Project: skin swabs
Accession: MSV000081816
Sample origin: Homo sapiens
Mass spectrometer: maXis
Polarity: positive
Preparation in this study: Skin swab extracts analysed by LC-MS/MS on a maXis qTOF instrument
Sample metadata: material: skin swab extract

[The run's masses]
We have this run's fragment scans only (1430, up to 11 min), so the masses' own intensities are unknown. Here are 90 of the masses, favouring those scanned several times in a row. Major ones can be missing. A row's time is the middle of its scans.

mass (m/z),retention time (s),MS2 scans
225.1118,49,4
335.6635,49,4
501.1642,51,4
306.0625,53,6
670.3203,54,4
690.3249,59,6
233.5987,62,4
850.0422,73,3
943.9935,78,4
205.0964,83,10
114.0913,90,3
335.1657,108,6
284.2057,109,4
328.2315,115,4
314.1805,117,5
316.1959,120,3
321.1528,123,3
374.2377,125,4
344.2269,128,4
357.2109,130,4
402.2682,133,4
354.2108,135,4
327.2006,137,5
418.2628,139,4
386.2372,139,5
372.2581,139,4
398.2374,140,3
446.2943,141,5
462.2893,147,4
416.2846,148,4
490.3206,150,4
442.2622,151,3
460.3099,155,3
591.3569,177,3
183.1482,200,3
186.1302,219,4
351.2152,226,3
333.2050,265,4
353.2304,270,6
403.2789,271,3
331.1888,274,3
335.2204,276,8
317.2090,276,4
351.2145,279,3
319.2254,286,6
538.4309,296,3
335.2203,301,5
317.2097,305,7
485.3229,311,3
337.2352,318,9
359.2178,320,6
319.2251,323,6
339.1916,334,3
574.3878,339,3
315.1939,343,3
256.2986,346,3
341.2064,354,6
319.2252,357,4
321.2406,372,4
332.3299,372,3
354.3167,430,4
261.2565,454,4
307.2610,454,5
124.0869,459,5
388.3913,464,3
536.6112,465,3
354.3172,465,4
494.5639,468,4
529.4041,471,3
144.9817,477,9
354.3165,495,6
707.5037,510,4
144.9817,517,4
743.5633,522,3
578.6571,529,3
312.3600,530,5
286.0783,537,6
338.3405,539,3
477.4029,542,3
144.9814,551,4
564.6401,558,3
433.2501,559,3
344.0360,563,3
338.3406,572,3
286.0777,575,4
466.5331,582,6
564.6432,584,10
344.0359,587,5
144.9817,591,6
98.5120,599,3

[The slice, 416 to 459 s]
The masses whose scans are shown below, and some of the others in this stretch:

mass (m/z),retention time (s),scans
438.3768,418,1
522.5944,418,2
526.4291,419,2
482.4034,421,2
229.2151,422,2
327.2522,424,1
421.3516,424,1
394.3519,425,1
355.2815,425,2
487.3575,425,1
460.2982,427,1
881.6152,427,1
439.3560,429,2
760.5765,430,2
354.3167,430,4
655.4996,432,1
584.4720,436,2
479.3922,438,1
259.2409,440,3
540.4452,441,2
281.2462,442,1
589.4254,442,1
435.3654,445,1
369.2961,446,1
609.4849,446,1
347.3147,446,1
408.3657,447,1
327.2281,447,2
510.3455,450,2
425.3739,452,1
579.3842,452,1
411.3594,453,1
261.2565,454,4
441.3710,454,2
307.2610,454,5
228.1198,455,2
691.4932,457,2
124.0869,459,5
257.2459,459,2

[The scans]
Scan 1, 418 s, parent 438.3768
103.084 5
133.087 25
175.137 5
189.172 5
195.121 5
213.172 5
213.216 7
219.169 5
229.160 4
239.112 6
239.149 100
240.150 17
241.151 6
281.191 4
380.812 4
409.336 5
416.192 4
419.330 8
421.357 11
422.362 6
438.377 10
Composition C23H52NO6+; not identified further. This ion alone may not settle the call.

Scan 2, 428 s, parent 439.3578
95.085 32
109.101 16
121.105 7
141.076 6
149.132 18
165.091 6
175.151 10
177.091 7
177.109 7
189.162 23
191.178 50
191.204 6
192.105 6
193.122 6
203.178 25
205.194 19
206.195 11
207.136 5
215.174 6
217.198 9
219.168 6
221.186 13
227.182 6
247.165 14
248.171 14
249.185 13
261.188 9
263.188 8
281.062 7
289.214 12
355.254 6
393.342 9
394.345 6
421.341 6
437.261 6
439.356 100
Composition C30H47O2+; not identified further. Class: Prenol lipids.
Possible structures for C30H48O3 [M+H-H2O]+ (probability):
Ursolic acid (Malol), CC1CC(C(=O)O)C2CCC3(C)C(=CCC4C5(C)CCC(O)C(C)(C)C5CCC43C)C2C1C: 5%
Dulcioic acid, CC1C(C(=O)O)CCC2(C)CCC3(C)C(=CCC4C5(C)CCC(O)C(C)(C)C5CCC43C)C12: 4%
Maprounic acid b805169k075, CC1CCC2(C)CCC3(C)C(=CCC4C5(C)CCC(O)C(C)(C)C5CCC43C)C2C1C(=O)O: 4%
not listed: 87%

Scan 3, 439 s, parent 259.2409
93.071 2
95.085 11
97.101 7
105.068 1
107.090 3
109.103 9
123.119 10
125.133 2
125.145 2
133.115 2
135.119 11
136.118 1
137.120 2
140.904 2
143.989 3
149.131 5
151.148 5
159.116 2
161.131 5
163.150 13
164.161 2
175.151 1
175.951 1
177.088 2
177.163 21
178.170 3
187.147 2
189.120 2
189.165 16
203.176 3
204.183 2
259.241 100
Composition C19H31+; not identified further.

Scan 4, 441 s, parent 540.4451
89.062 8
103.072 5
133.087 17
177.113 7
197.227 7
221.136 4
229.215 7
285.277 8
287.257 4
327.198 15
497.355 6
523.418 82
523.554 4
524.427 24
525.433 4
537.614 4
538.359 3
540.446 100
[M+NH4]+ of C28H58O8; a weak lead is CCCCCCCCCCCCCCOCCOCCOCCOCCOCCOCCOCCO or something close to it.

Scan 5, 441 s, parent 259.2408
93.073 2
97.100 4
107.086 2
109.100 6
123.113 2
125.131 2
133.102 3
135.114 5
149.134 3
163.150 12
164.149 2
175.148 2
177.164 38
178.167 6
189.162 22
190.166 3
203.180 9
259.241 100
Composition C19H31+; not identified further.
Possible structures (probability):
5alpha-Androstan-3beta-ol, CC12CCCC1C1CCC3CC(O)CCC3(C)C1CC2 as [M+H-H2O]+: 8%
CCCC=CC=C(C)C=CC1=C(C)CCCC1(C)C as [M+H]+: 5%
not listed: 87%

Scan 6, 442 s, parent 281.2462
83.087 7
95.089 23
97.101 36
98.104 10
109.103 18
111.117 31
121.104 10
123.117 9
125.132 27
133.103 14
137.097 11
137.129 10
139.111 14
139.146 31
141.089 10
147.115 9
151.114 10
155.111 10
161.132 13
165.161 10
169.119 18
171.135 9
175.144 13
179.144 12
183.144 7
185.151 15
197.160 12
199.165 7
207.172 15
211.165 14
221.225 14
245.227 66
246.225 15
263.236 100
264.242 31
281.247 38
Composition C18H33O2+; not identified further. Class: Fatty Acyls.

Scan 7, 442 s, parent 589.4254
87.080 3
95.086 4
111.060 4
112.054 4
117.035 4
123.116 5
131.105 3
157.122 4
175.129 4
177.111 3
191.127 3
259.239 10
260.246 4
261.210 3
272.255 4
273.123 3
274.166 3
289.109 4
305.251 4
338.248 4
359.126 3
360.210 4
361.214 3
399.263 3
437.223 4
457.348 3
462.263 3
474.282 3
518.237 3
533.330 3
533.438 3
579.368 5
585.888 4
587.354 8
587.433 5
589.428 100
Ion formula probably C30H62NaO9+. This ion alone may not settle the call.

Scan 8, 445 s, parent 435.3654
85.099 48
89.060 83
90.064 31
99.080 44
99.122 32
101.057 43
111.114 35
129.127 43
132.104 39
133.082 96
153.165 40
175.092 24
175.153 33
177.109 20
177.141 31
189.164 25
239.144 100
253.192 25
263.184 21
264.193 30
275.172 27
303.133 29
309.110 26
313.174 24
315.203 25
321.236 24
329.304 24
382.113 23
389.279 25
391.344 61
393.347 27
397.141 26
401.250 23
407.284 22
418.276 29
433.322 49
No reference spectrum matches. No formula scored well. By mass alone: 153.165 C11H21+, 89.060 C4H9O2+.

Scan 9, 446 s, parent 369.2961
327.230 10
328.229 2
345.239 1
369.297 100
Composition C20H42NaO4+; not identified further. This ion alone may not settle the call.

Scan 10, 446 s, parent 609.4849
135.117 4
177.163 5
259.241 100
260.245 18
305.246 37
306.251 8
Composition C40H65O4+; not identified further. This scan alone may not settle the call.
Possible structures for C20H32O2 [2M+H]+ (probability):
8(14)-Abietenic acid, CC(C)C1C=C2CCC3C(C)(C(=O)O)CCCC3(C)C2CC1: 28%
Dihydroisopimaric acid, CCC1(C)CCC2C(=CCC3C(C)(C(=O)O)CCCC23C)C1: 9%
CC(C)C1CCC2(C)C(CCC3C4(C)CCCC32OC4=O)C1: 6%
not listed: 57%

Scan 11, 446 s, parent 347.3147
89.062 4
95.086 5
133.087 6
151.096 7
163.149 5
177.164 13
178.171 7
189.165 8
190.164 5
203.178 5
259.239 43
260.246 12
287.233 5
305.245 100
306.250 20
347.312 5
Composition C20H43O4+; not identified further. Some main peaks are unassigned, so the spectrum may be mixed.

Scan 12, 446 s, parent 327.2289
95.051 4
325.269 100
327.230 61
Ion formula probably C20H32NaO2+. This ion alone may not settle the call.

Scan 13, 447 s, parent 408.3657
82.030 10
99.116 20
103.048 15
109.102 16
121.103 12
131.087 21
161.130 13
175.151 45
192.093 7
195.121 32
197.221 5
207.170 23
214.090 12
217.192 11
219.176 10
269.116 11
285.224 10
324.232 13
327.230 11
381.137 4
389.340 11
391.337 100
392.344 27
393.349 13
[M+NH4]+ of C22H46O5; a weak lead is 2-[2-[2-(2-tetradecoxyethoxy)ethoxy]ethoxy]ethanol, CCCCCCCCCCCCCCOCCOCCOCCOCCO or something close to it. Class: Organooxygen compounds. This scan alone may not settle the call.

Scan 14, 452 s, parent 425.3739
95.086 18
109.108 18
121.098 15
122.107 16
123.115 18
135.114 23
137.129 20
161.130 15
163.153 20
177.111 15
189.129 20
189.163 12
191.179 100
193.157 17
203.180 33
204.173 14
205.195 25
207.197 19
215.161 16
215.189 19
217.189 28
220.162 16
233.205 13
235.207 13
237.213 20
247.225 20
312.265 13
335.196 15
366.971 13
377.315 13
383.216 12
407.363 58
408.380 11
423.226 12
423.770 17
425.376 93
Ion formula probably C30H49O+.

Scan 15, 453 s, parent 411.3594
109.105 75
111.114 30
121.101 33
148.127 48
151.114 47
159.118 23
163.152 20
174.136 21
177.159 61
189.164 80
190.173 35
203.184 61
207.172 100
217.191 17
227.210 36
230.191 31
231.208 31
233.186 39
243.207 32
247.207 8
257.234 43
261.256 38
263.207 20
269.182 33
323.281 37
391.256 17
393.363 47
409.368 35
Ion formula probably C29H47O+. This scan alone may not settle the call. Some main peaks are unassigned, so the spectrum may be mixed.

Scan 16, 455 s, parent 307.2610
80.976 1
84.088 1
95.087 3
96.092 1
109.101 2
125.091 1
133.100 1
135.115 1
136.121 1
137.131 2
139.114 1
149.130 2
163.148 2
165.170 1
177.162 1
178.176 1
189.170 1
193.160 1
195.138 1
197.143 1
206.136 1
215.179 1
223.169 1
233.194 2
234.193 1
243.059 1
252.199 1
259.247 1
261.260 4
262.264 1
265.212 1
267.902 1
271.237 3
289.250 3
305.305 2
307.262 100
Ion formula probably C20H35O2+.

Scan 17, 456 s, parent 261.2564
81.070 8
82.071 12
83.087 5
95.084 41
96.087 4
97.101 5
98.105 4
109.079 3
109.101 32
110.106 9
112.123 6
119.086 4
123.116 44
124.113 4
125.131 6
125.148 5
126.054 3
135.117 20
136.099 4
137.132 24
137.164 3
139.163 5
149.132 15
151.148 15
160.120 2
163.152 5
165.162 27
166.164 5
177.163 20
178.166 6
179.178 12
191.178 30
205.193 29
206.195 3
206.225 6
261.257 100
Composition C19H33+; not identified further.

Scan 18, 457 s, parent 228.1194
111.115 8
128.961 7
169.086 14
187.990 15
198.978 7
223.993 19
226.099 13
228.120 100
Composition C9H19NNaO4+; not identified further. This ion alone may not settle the call.

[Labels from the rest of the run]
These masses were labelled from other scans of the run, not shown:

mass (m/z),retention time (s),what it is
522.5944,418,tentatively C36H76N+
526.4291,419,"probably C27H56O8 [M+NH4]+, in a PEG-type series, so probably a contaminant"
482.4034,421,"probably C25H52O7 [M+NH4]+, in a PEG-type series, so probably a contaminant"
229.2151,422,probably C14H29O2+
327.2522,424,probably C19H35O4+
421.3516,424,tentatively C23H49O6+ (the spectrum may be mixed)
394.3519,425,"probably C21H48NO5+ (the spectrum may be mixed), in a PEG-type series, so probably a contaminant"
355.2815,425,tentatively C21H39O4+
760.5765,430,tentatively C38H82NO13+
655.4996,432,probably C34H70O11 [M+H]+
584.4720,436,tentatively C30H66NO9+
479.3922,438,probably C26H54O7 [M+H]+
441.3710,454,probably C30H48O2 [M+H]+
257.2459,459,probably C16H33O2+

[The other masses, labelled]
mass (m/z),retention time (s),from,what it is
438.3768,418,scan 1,"probably C23H52NO6+, in a PEG-type series, so probably a contaminant"
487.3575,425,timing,"probably [M+Na]+ of the molecule that gives 482.4034 (C25H52O7), in a PEG-type series, so probably a contaminant"
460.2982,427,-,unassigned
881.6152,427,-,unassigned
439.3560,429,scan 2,C30H47O2+
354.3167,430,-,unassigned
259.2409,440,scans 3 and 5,C19H31+
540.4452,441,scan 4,"tentatively CCCCCCCCCCCCCCOCCOCCOCCOCCOCCOCCOCCO or an isomer, C28H58O8 [M+NH4]+, usually a lab contaminant"
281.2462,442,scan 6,C18H33O2+
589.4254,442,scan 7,tentatively C30H62NaO9+
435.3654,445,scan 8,unassigned
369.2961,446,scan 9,probably C20H42NaO4+
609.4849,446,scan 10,probably C40H65O4+
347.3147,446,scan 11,probably C20H43O4+ (the spectrum may be mixed)
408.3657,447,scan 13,"tentatively 2-[2-[2-(2-tetradecoxyethoxy)ethoxy]ethoxy]ethanol or an isomer, C22H46O5 [M+NH4]+, usually a lab contaminant"
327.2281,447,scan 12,tentatively C20H32NaO2+
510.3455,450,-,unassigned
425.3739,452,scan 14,tentatively C30H49O+
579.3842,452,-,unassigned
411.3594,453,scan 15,tentatively C29H47O+ (the spectrum may be mixed)
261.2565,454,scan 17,C19H33+
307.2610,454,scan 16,tentatively C20H35O2+
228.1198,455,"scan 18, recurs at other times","probably C9H19NNaO4+ (perhaps background, or a peak's tail)"
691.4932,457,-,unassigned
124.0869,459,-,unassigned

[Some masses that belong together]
- At 421 s, 2 masses probably come from one molecule, C25H52O7, in a PEG-type series, so probably a contaminant: 482.4034 [M+NH4]+ and 487.3575 [M+Na]+.